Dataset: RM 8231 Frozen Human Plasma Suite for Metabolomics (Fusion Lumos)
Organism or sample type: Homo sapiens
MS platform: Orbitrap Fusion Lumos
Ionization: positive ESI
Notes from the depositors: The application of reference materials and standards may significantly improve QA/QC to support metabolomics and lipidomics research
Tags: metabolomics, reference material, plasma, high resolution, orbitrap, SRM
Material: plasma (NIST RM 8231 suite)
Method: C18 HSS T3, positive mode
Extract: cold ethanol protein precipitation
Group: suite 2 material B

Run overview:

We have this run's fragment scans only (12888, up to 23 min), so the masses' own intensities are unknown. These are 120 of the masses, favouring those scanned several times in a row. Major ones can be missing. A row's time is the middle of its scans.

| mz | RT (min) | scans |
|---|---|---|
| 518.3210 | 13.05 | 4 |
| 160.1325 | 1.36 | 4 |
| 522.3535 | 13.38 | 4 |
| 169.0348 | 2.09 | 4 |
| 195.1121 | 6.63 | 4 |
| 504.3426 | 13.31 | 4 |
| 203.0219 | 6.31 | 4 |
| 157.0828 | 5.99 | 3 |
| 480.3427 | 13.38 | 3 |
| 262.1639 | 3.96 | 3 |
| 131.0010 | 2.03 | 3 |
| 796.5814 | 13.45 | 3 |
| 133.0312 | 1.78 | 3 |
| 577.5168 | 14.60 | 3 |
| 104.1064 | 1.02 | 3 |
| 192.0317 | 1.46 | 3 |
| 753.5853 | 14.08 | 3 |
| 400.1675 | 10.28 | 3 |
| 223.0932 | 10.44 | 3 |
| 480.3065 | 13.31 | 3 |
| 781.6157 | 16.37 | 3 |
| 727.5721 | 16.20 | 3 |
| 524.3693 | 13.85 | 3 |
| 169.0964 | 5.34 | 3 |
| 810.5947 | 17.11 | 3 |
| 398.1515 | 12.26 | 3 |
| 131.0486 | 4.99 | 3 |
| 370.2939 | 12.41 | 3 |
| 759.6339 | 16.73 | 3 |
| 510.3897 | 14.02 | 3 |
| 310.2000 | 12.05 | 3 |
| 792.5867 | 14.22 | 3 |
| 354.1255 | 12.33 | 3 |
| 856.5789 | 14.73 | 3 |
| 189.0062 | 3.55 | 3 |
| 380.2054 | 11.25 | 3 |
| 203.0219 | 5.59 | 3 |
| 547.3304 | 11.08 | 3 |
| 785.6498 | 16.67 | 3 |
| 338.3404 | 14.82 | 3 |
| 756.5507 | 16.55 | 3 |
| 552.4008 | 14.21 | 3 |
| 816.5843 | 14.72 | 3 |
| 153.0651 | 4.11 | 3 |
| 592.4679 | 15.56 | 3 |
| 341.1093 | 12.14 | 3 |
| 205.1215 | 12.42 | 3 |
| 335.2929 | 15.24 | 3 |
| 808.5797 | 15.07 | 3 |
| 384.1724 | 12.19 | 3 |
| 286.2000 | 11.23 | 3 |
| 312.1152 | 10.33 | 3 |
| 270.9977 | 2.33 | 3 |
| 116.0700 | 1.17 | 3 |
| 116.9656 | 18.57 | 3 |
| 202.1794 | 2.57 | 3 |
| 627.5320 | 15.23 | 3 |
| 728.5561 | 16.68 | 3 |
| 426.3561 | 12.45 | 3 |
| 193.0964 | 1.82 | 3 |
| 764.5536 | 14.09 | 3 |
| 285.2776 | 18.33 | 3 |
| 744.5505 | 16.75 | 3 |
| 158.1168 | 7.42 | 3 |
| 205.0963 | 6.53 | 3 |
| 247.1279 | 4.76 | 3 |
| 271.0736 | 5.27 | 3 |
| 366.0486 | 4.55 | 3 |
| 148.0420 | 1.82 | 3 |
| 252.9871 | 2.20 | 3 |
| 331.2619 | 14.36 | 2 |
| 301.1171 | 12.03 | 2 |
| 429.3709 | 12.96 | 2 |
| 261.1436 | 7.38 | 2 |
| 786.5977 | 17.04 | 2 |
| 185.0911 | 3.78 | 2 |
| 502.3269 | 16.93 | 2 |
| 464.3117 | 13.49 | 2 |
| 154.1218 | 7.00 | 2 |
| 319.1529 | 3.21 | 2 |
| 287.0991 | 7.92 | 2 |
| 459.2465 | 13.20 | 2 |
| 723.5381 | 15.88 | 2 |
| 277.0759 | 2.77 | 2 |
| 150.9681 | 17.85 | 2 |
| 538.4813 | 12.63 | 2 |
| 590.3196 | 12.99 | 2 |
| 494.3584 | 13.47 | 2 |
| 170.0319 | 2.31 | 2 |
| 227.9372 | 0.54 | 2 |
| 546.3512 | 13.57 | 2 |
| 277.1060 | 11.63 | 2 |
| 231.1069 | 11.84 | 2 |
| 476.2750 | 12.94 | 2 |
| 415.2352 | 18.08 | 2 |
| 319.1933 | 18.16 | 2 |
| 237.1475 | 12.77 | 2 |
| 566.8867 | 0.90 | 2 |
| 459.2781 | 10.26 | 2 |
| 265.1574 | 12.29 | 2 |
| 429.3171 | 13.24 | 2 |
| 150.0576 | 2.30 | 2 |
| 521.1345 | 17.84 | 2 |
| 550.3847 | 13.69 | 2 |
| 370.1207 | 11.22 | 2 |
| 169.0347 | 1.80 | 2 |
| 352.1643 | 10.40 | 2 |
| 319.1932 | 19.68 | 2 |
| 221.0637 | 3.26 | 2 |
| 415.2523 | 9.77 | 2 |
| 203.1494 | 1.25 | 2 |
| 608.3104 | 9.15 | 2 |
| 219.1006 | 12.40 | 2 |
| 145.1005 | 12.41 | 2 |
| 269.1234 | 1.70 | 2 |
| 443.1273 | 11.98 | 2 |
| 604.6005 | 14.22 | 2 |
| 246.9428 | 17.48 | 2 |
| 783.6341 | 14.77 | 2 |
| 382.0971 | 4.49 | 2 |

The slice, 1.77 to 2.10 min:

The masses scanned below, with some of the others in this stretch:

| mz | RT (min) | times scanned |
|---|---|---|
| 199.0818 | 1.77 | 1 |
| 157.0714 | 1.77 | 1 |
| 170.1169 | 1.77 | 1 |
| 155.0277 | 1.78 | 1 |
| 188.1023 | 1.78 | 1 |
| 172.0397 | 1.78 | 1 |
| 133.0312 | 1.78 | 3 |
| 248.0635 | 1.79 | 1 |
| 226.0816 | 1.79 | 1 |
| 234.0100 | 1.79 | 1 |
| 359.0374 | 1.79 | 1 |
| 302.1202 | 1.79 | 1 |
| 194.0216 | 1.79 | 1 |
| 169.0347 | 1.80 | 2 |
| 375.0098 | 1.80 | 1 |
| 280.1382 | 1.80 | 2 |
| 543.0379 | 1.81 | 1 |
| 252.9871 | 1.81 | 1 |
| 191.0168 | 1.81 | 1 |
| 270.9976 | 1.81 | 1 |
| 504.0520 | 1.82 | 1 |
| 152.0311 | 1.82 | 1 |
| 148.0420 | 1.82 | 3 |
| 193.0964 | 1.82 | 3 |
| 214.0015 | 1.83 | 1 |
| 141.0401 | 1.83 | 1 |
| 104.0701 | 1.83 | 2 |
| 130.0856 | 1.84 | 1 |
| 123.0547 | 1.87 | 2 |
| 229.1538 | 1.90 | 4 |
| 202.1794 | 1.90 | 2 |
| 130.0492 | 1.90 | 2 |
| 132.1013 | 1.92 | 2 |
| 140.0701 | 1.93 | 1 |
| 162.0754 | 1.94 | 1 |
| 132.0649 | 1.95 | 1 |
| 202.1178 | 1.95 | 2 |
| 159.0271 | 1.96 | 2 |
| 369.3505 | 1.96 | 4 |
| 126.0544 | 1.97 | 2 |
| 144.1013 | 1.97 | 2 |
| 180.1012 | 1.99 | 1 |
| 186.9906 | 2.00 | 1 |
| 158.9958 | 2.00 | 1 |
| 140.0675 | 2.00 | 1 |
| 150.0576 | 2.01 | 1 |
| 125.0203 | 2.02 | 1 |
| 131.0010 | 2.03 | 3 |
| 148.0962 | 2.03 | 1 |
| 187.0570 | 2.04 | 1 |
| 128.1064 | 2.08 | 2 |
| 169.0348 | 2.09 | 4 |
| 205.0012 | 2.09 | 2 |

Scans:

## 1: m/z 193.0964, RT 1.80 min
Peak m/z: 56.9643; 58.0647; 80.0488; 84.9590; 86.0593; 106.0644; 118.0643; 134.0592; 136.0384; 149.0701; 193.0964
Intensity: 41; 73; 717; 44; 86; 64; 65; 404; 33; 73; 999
Neutral formula C10H12N2O2 ([M+H]+); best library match 3-Hydroxycotinine, SMILES CN1C(=O)C(O)CC1c1cccnc1. Compound class: Organoheterocyclic compounds / Pyridines and derivatives.
Annotated peaks:
  m/z 58.0647 C3H8N+
  m/z 80.0488 C5H6N+ (piece *c1cccnc1)
  m/z 86.0593 C4H8NO+
  m/z 106.0644 C7H8N+ loss of C3H5NO2
  m/z 118.0643 C8H8N+ loss of C2H5NO2
  m/z 134.0592 C8H8NO+ loss of C2H5NO
  m/z 136.0384 C7H6NO2+ loss of C3H7N
  m/z 149.0701 C8H9N2O+ loss of C2H4O
  m/z 193.0964 C10H13N2O2+ precursor

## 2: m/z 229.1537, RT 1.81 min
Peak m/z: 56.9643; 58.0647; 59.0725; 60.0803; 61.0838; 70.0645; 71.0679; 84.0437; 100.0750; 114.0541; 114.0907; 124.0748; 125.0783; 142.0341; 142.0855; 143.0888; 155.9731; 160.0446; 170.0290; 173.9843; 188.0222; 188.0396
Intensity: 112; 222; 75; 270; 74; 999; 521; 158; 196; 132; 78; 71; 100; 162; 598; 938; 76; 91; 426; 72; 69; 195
[M]+ of C11H21N2O3, probably Tmap, CC(C(=O)N1CCCC1C(=O)[O-])[N+](C)(C)C. Likely class: Carboxylic acids and derivatives.
Annotated peaks:
  m/z 58.0647 C3H8N+
  m/z 60.0803 C3H10N+ protonated trimethylamine
  m/z 70.0645 C4H8N+ pyrrolinium (proline/pyrrolidine immonium)
  m/z 84.0437 C4H6NO+
  m/z 100.0750 C5H10NO+
  m/z 114.0541 C5H8NO2+
  m/z 114.0907 C6H12NO+
  m/z 124.0748 C7H10NO+
  m/z 142.0855 C7H12NO2+ loss of C4H9NO
Ranked candidates for C11H20N2O3 [M]+:
  Tmap, CC(C(=O)N1CCCC1C(=O)[O-])[N+](C)(C)C: 0.75
  not listed: 0.25

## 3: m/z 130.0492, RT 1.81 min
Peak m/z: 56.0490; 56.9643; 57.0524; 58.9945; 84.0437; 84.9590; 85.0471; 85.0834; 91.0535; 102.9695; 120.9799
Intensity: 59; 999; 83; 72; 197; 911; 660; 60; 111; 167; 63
Ion formula C5H8NO3+; adduct and structure open. This scan alone may not settle the call. Much of the strong signal is not assigned to this ion.

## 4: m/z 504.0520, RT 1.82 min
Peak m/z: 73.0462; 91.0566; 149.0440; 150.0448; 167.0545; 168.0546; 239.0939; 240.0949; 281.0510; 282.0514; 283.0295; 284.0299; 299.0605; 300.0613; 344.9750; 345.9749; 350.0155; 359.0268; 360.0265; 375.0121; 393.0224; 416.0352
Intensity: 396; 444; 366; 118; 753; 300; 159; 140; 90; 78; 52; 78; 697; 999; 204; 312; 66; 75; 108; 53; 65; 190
Reads as siloxane background ion.

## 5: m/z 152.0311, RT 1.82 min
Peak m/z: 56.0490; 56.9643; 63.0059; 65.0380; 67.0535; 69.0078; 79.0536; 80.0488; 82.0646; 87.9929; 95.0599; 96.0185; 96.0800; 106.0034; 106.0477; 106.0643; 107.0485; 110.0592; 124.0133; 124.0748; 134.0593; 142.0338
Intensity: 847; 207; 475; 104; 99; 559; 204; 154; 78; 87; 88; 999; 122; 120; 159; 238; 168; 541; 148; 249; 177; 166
Ion formula C5H7NNaO3+; adduct and structure open. This ion alone may not settle the call.

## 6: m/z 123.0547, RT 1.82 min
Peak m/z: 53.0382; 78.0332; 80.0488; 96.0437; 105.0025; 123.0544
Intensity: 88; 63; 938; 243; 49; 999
Nicotinamide, C6H6N2O, [M+H]+, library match (level 2). SMILES NC(=O)c1cccnc1. Class: Organoheterocyclic compounds > Pyridines and derivatives.
Annotated peaks:
  m/z 53.0382 C4H5+ loss of C2H2N2O
  m/z 78.0332 C5H4N+ loss of CH3NO
  m/z 80.0488 C5H6N+ loss of HNCO
  m/z 96.0437 C5H6NO+ loss of HCN
  m/z 123.0544 C6H7N2O+ precursor

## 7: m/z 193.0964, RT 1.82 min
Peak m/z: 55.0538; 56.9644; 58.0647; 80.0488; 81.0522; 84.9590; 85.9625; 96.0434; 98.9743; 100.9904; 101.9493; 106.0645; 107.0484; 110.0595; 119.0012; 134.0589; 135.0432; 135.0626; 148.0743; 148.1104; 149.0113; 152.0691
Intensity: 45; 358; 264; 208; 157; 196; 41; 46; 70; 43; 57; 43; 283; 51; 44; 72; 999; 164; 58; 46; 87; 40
Ion formula C10H13N2O2+; adduct and structure open.
Annotated peaks:
  m/z 55.0538 C4H7+
  m/z 58.0647 C3H8N+
  m/z 80.0488 C5H6N+
  m/z 96.0434 C5H6NO+ loss of C5H7NO
  m/z 106.0645 C7H8N+ loss of C3H5NO2
  m/z 107.0484 C7H7O+ loss of C3H6N2O
  m/z 110.0595 C6H8NO+ loss of C4H5NO
  m/z 134.0589 C8H8NO+ loss of C2H5NO
  m/z 135.0432 C8H7O2+ loss of C2H6N2
  m/z 148.0743 C9H10NO+ loss of CH3NO
  m/z 152.0691 C8H10NO2+ loss of C2H3N

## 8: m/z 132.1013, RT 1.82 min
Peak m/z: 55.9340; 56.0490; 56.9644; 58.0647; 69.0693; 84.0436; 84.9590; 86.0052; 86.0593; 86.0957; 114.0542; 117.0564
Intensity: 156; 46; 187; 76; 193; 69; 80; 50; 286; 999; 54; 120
[M+H]+ of C6H13NO2; a weak lead is Isoleucine, CCC(C)C(N)C(=O)O or something close to it. Likely class: Carboxylic acids and derivatives.
Annotated peaks:
  m/z 56.0490 C3H6N+ loss of C3H8O2
  m/z 58.0647 C3H8N+ loss of C3H6O2
  m/z 69.0693 C5H9+ loss of CH5NO2
  m/z 84.0436 C4H6NO+
  m/z 86.0593 C4H8NO+ loss of C2H6O
  m/z 86.0957 C5H12N+ loss of CH2O2

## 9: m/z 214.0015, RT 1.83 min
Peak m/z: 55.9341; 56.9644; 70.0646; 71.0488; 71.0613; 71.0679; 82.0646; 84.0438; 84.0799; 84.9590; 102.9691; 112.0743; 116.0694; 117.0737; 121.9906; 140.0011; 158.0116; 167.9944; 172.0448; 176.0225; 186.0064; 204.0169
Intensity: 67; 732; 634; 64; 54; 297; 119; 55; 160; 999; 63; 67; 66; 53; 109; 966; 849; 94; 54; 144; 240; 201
Probably not a sample metabolite as such: calcium adduct ion, CaC6H8NO5+.

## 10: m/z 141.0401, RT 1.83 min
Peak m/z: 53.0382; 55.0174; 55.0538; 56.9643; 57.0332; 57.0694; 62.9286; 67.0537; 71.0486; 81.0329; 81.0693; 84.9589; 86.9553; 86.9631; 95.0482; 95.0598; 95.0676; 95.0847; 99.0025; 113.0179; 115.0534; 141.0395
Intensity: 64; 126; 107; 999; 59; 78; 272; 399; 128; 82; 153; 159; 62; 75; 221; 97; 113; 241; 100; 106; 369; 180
Ion formula C4H5N4O2+; adduct and structure open. This scan alone may not settle the call. Much of the strong signal is not assigned to this ion.

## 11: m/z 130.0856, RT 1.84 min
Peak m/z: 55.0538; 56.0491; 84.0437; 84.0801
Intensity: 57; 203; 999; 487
Ion formula C6H12NO2+; adduct and structure open. Likely class: Carboxylic acids and derivatives.
Annotated peaks:
  m/z 55.0538 C4H7+ loss of C2H5NO2
  m/z 56.0491 C3H6N+ loss of C3H6O2
  m/z 84.0437 C4H6NO+ loss of C2H6O
  m/z 84.0801 C5H10N+ loss of CH2O2

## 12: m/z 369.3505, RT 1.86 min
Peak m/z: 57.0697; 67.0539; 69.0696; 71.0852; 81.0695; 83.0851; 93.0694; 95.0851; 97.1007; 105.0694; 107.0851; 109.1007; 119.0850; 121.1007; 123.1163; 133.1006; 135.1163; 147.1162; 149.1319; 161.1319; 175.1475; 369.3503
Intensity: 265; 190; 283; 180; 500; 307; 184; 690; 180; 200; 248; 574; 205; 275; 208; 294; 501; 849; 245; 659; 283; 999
Ion formula C27H45+; adduct and structure open. Likely class: Steroids and steroid derivatives.
Annotated peaks:
  m/z 57.0697 C4H9+
  m/z 67.0539 C5H7+
  m/z 69.0696 C5H9+
  m/z 71.0852 C5H11+
  m/z 81.0695 C6H9+
  m/z 83.0851 C6H11+
  m/z 93.0694 C7H9+
  m/z 95.0851 C7H11+
  m/z 97.1007 C7H13+
  m/z 105.0694 C8H9+
  m/z 107.0851 C8H11+
  m/z 109.1007 C8H13+
  m/z 119.0850 C9H11+
  m/z 121.1007 C9H13+
  m/z 123.1163 C9H15+
  m/z 133.1006 C10H13+
  m/z 135.1163 C10H15+
  m/z 147.1162 C11H15+
  m/z 149.1319 C11H17+
  m/z 161.1319 C12H17+
  m/z 175.1475 C13H19+
  m/z 369.3503 C27H45+ precursor
Ranked candidates:
  Cholestan-3-One, CC(C)CCCC(C)C1CCC2C3CCC4CC(=O)CCC4(C)C3CCC12C as [M+H-H2O]+: 0.18
  5-beta-cholestan-3-beta,6-beta-diol, CC(C)CCCC(C)C1CCC2C3CC(O)C4CC(O)CCC4(C)C3CCC12C as [M+H-2H2O]+: 0.07
  5beta-cholestane-3alpha,7alpha-diol, CC(C)CCCC(C)C1CCC2C3C(O)CC4CC(O)CCC4(C)C3CCC12C as [M+H-2H2O]+: 0.06
  5alpha-Hydroxycholesterol, CC(C)CCCC(C)C1CCC2C3CCC4(O)CC(O)CCC4(C)C3CCC12C as [M+H-2H2O]+: 0.06
  CC(C)CCCC(C)C1CCC2C3CCC4CC(O)CC(O)C4(C)C3CCC12C as [M+H-2H2O]+: 0.05
  not listed: 0.58

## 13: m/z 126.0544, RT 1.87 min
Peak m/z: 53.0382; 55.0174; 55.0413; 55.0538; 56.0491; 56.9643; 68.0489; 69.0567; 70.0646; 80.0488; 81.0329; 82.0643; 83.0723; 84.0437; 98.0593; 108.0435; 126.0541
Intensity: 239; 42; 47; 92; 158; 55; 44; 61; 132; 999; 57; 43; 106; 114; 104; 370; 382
C6H8NO2+; most likely C6H7NO2 as [M+H]+. No structure assigned.
Annotated peaks:
  m/z 53.0382 C4H5+ loss of C2H3NO2
  m/z 55.0174 C3H3O+ loss of C3H5NO
  m/z 55.0538 C4H7+ loss of C2HNO2
  m/z 56.0491 C3H6N+ loss of C3H2O2
  m/z 68.0489 C4H6N+ loss of C2H2O2
  m/z 70.0646 C4H8N+ loss of C2O2
  m/z 80.0488 C5H6N+ loss of CH2O2
  m/z 81.0329 C5H5O+ loss of CH3NO
  m/z 82.0643 C5H8N+ loss of CO2
  m/z 84.0437 C4H6NO+ loss of C2H2O
  m/z 98.0593 C5H8NO+ loss of CO
  m/z 108.0435 C6H6NO+ loss of H2O
  m/z 126.0541 C6H8NO2+ precursor
Ranked candidates for C6H7NO2 [M+H]+:
  4-Aminocatechol, Nc1ccc(O)c(O)c1: 0.12
  4-iminocyclohexa-1,5-diene-1,3-diol, N=C1C=CC(O)=CC1O: 0.04
  3-aminobenzene-1,2-diol, Nc1cccc(O)c1O: 0.03
  not listed: 0.81

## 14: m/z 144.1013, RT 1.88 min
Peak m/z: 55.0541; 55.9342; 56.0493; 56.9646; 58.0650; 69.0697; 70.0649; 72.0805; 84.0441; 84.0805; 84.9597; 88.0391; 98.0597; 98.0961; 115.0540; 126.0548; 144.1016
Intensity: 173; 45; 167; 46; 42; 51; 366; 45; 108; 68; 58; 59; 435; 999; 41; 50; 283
Ion formula C7H14NO2+; adduct and structure open.
Annotated peaks:
  m/z 55.0541 C4H7+ loss of C3H7NO2
  m/z 56.0493 C3H6N+ loss of C4H8O2
  m/z 58.0650 C3H8N+ loss of C4H6O2
  m/z 69.0697 C5H9+ loss of C2H5NO2
  m/z 70.0649 C4H8N+ loss of C3H6O2
  m/z 72.0805 C4H10N+ loss of C3H4O2
  m/z 84.0441 C4H6NO+ loss of C3H8O
  m/z 84.0805 C5H10N+ loss of C2H4O2
  m/z 88.0391 C3H6NO2+ loss of C4H8
  m/z 98.0597 C5H8NO+ loss of C2H6O
  m/z 98.0961 C6H12N+ loss of CH2O2
  m/z 144.1016 C7H14NO2+ precursor

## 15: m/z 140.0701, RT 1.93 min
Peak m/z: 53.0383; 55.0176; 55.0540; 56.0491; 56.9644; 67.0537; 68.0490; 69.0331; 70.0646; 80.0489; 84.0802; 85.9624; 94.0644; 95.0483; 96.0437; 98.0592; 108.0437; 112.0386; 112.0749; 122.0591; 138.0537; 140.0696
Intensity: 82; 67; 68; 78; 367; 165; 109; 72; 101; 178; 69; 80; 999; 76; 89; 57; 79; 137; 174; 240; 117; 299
Ion formula C7H10NO2+; adduct and structure open.
Annotated peaks:
  m/z 53.0383 C4H5+ loss of C3H5NO2
  m/z 55.0176 C3H3O+ loss of C4H7NO
  m/z 55.0540 C4H7+ loss of C3H3NO2
  m/z 56.0491 C3H6N+ loss of C4H4O2
  m/z 67.0537 C5H7+ loss of C2H3NO2
  m/z 68.0490 C4H6N+ loss of C3H4O2
  m/z 69.0331 C4H5O+ loss of C3H5NO
  m/z 70.0646 C4H8N+ loss of C3H2O2
  m/z 80.0489 C5H6N+ loss of C2H4O2
  m/z 84.0802 C5H10N+ loss of C2O2
  m/z 94.0644 C6H8N+ loss of CH2O2
  m/z 95.0483 C6H7O+ loss of CH3NO
  m/z 96.0437 C5H6NO+ loss of C2H4O
  m/z 98.0592 C5H8NO+ loss of C2H2O
  m/z 108.0437 C6H6NO+ loss of CH4O
  m/z 112.0386 C5H6NO2+ loss of C2H4
  m/z 112.0749 C6H10NO+ loss of CO
  m/z 122.0591 C7H8NO+ loss of H2O
  m/z 140.0696 C7H10NO2+ precursor
Ranked candidates:
  deferiprone, Cc1c(O)c(=O)ccn1C as [M+H]+: 0.07
  5-(hydroxymethyl)-1-methylpyrrole-2-carbaldehyde, Cn1c(C=O)ccc1CO as [M+H]+: 0.06
  1,4-dimethylpyridin-1-ium-2,3-diol, Cc1cc[n+](C)c(O)c1O as [M+H]+: 0.03
  not listed: 0.84

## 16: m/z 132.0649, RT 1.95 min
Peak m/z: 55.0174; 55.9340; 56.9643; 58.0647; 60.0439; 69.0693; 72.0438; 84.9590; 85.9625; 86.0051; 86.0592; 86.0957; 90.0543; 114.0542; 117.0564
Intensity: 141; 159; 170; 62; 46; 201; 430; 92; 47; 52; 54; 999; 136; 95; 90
C5H10NO3+; most likely C5H9NO3 as [M+H]+. No structure assigned. Much of the strong signal is not assigned to this ion.

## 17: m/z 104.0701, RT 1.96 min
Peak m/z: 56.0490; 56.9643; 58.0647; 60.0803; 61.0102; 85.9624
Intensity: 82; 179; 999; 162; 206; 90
C4H10NO2+; most likely C4H9NO2 as [M+H]+. No structure assigned. Likely class: Carboxylic acids and derivatives.
Annotated peaks:
  m/z 56.0490 C3H6N+ loss of CH4O2
  m/z 58.0647 C3H8N+ loss of CH2O2
  m/z 60.0803 C3H10N+ loss of CO2
Ranked candidates for C4H9NO2 [M+H]+:
  2-aminobutyric acid, CCC(N)C(=O)O: 0.10
  N-Ethylglycine, CCNCC(=O)O: 0.03
  Dimethylglycine, CN(C)CC(=O)O: 0.03
  not listed: 0.84

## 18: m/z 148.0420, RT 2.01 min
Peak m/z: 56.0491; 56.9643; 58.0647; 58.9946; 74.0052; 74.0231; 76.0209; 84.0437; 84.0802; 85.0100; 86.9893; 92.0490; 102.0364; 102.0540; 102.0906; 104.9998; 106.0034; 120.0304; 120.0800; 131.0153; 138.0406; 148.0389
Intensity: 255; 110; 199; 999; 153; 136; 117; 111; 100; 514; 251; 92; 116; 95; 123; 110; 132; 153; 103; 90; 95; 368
Ion formula C5H10NO2S+; adduct and structure open.
Annotated peaks:
  m/z 56.0491 C3H6N+ loss of C2H4O2S
  m/z 58.0647 C3H8N+ loss of C2H2O2S
  m/z 58.9946 C2H3S+ loss of C3H7NO2
  m/z 74.0052 C2H4NS+ loss of C3H6O2
  m/z 74.0231 C2H4NO2+ loss of C3H6S
  m/z 76.0209 C2H6NS+ loss of C3H4O2
  m/z 84.0437 C4H6NO+ loss of CH4OS
  m/z 84.0802 C5H10N+ loss of O2S
  m/z 85.0100 C4H5S+ loss of CH5NO2
  m/z 86.9893 C3H3OS+ loss of C2H7NO
  m/z 102.0364 C4H8NS+ loss of CH2O2
  m/z 102.0540 C4H8NO2+ loss of CH2S
  m/z 104.9998 C3H5O2S+ loss of C2H5N
  m/z 131.0153 C5H7O2S+ loss of NH3

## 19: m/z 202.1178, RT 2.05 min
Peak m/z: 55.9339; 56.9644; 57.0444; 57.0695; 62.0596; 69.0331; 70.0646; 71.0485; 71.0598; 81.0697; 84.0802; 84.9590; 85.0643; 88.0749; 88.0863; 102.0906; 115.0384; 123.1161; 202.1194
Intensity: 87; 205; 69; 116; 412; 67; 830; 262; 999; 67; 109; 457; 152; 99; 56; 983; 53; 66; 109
Ion formula C8H16N3O3+; adduct and structure open.
Annotated peaks:
  m/z 57.0444 C2H5N2+
  m/z 57.0695 C4H9+
  m/z 62.0596 C2H8NO+
  m/z 69.0331 C4H5O+
  m/z 70.0646 C4H8N+
  m/z 71.0485 C4H7O+
  m/z 71.0598 C3H7N2+
  m/z 81.0697 C6H9+
  m/z 84.0802 C5H10N+
  m/z 85.0643 C5H9O+
  m/z 88.0749 C4H10NO+
  m/z 88.0863 C3H10N3+
  m/z 102.0906 C5H12NO+
  m/z 115.0384 C5H7O3+ loss of C3H9N3
  m/z 202.1194 C8H16N3O3+ precursor

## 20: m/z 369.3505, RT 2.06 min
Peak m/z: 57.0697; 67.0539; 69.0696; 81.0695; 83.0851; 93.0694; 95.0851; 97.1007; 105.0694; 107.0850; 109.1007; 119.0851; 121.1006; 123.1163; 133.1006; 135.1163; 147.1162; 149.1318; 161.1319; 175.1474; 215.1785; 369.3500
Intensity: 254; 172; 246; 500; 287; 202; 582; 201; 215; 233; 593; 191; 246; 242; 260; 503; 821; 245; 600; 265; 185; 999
Ion formula C27H45+; adduct and structure open. Likely class: Steroids and steroid derivatives.
Annotated peaks:
  m/z 57.0697 C4H9+
  m/z 67.0539 C5H7+
  m/z 69.0696 C5H9+
  m/z 81.0695 C6H9+
  m/z 83.0851 C6H11+
  m/z 93.0694 C7H9+
  m/z 95.0851 C7H11+
  m/z 97.1007 C7H13+
  m/z 105.0694 C8H9+
  m/z 107.0850 C8H11+
  m/z 109.1007 C8H13+
  m/z 119.0851 C9H11+
  m/z 121.1006 C9H13+
  m/z 123.1163 C9H15+
  m/z 133.1006 C10H13+
  m/z 135.1163 C10H15+
  m/z 147.1162 C11H15+
  m/z 149.1318 C11H17+
  m/z 161.1319 C12H17+
  m/z 175.1474 C13H19+
  m/z 215.1785 C16H23+
  m/z 369.3500 C27H45+ precursor
Ranked candidates:
  Cholestan-3-One, CC(C)CCCC(C)C1CCC2C3CCC4CC(=O)CCC4(C)C3CCC12C as [M+H-H2O]+: 0.18
  5-beta-cholestan-3-beta,6-beta-diol, CC(C)CCCC(C)C1CCC2C3CC(O)C4CC(O)CCC4(C)C3CCC12C as [M+H-2H2O]+: 0.07
  5beta-cholestane-3alpha,7alpha-diol, CC(C)CCCC(C)C1CCC2C3C(O)CC4CC(O)CCC4(C)C3CCC12C as [M+H-2H2O]+: 0.06
  5alpha-Hydroxycholesterol, CC(C)CCCC(C)C1CCC2C3CCC4(O)CC(O)CCC4(C)C3CCC12C as [M+H-2H2O]+: 0.06
  CC(C)CCCC(C)C1CCC2C3CCC4CC(O)CC(O)C4(C)C3CCC12C as [M+H-2H2O]+: 0.05
  not listed: 0.58

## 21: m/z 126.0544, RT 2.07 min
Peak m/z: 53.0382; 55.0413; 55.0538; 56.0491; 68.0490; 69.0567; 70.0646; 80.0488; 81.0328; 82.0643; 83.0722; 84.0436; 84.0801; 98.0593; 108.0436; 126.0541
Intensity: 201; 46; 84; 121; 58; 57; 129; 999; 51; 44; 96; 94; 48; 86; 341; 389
C6H8NO2+; most likely C6H7NO2 as [M+H]+. No structure assigned.
Annotated peaks:
  m/z 53.0382 C4H5+ loss of C2H3NO2
  m/z 55.0538 C4H7+ loss of C2HNO2
  m/z 56.0491 C3H6N+ loss of C3H2O2
  m/z 68.0490 C4H6N+ loss of C2H2O2
  m/z 70.0646 C4H8N+ loss of C2O2
  m/z 80.0488 C5H6N+ loss of CH2O2
  m/z 81.0328 C5H5O+ loss of CH3NO
  m/z 82.0643 C5H8N+ loss of CO2
  m/z 84.0436 C4H6NO+ loss of C2H2O
  m/z 98.0593 C5H8NO+ loss of CO
  m/z 108.0436 C6H6NO+ loss of H2O
  m/z 126.0541 C6H8NO2+ precursor
Ranked candidates for C6H7NO2 [M+H]+:
  4-Aminocatechol, Nc1ccc(O)c(O)c1: 0.11
  4-iminocyclohexa-1,5-diene-1,3-diol, N=C1C=CC(O)=CC1O: 0.04
  3-aminobenzene-1,2-diol, Nc1cccc(O)c1O: 0.03
  not listed: 0.82

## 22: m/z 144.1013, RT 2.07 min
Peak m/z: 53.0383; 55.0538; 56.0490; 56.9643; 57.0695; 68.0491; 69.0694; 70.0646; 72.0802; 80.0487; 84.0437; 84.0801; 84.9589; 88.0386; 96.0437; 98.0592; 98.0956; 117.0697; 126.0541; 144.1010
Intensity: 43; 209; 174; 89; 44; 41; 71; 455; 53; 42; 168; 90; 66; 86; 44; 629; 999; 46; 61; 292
Ion formula C7H14NO2+; adduct and structure open.
Annotated peaks:
  m/z 53.0383 C4H5+ loss of C3H9NO2
  m/z 55.0538 C4H7+ loss of C3H7NO2
  m/z 56.0490 C3H6N+ loss of C4H8O2
  m/z 57.0695 C4H9+ loss of C3H5NO2
  m/z 68.0491 C4H6N+ loss of C3H8O2
  m/z 69.0694 C5H9+ loss of C2H5NO2
  m/z 70.0646 C4H8N+ loss of C3H6O2
  m/z 72.0802 C4H10N+ loss of C3H4O2
  m/z 80.0487 C5H6N+
  m/z 84.0437 C4H6NO+ loss of C3H8O
  m/z 84.0801 C5H10N+ loss of C2H4O2
  m/z 88.0386 C3H6NO2+ loss of C4H8
  m/z 96.0437 C5H6NO+
  m/z 98.0592 C5H8NO+ loss of C2H6O
  m/z 98.0956 C6H12N+ loss of CH2O2
  m/z 144.1010 C7H14NO2+ precursor

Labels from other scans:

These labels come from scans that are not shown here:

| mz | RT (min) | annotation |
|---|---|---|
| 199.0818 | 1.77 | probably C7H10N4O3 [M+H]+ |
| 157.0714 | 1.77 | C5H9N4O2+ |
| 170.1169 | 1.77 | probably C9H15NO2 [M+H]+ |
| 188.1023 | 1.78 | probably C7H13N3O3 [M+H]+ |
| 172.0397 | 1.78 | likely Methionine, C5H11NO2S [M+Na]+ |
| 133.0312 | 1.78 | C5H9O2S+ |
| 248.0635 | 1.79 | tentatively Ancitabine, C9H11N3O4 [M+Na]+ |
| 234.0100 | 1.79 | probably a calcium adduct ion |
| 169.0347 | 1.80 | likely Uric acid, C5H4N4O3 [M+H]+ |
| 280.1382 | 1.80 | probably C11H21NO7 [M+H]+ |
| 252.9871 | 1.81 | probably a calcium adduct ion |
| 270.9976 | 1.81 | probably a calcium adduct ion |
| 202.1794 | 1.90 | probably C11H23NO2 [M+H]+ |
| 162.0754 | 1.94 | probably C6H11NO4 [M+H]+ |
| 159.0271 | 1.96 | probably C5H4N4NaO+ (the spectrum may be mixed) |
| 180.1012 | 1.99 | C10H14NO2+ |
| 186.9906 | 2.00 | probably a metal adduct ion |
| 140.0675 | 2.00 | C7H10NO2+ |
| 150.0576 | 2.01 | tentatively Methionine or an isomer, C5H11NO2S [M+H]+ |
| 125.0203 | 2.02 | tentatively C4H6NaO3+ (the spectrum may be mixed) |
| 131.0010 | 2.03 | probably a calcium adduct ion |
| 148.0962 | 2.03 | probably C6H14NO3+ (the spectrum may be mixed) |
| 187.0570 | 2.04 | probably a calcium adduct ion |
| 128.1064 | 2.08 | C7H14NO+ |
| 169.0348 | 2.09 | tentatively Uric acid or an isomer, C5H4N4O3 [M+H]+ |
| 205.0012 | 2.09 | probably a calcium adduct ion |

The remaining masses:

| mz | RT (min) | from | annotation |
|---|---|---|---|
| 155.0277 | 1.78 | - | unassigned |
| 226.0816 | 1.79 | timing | probably [M+H]+ of the molecule that gives 248.0635 (tentatively Ancitabine) |
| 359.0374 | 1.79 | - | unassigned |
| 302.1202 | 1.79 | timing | probably [M+Na]+ of the molecule that gives 280.1382 (C11H21NO7) |
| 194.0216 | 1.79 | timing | probably [M+2Na-H]+ of the molecule that gives 172.0397 (likely Methionine) |
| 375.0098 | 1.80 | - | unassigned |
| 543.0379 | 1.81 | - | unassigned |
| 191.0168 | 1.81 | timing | probably [M+Na]+ of the molecule that gives 169.0347 (likely Uric acid) |
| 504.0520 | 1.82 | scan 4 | probably a siloxane background ion |
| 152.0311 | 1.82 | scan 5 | probably C5H7NNaO3+ |
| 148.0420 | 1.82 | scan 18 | C5H10NO2S+ |
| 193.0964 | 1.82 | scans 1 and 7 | putatively 3-Hydroxycotinine, C10H12N2O2 [M+H]+ |
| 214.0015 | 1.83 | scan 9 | probably a calcium adduct ion |
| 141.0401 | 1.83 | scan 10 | probably C4H5N4O2+ (the spectrum may be mixed) |
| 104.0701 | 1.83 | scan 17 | probably C4H9NO2 [M+H]+ |
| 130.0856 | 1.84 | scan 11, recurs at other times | C6H12NO2+ (perhaps background, or a peak's tail) |
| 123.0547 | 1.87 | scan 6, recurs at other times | putatively Nicotinamide, C6H6N2O [M+H]+ (perhaps background, or a peak's tail) |
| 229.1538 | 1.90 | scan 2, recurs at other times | likely Tmap, C11H21N2O3 [M]+ (perhaps background, or a peak's tail) |
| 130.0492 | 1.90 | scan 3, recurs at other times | probably C5H8NO3+ (the spectrum may be mixed) (perhaps background, or a peak's tail) |
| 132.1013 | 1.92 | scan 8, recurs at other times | tentatively Isoleucine or an isomer, C6H13NO2 [M+H]+ (perhaps background, or a peak's tail) |
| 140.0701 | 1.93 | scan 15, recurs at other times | C7H10NO2+ (perhaps background, or a peak's tail) |
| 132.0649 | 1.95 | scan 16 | probably C5H9NO3 [M+H]+ (the spectrum may be mixed) |
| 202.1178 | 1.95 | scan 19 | C8H16N3O3+ |
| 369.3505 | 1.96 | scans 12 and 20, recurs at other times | C27H45+ (perhaps background, or a peak's tail) |
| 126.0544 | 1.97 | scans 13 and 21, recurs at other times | probably C6H7NO2 [M+H]+ (perhaps background, or a peak's tail) |
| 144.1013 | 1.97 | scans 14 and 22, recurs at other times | C7H14NO2+ (perhaps background, or a peak's tail) |
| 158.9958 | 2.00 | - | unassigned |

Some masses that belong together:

- At 1.78 min, 2 masses probably come from one molecule, likely Methionine (C5H11NO2S): 172.0397 [M+Na]+ and 194.0216 [M+2Na-H]+.
- At 1.79 min, 2 masses probably come from one molecule, tentatively Ancitabine (C9H11N3O4): 248.0635 [M+Na]+ and 226.0816 [M+H]+.
- At 1.80 min, 2 masses probably come from one molecule, likely Uric acid (C5H4N4O3): 169.0347 [M+H]+ and 191.0168 [M+Na]+.
- At 1.80 min, 2 masses probably come from one molecule, C11H21NO7: 280.1382 [M+H]+ and 302.1202 [M+Na]+.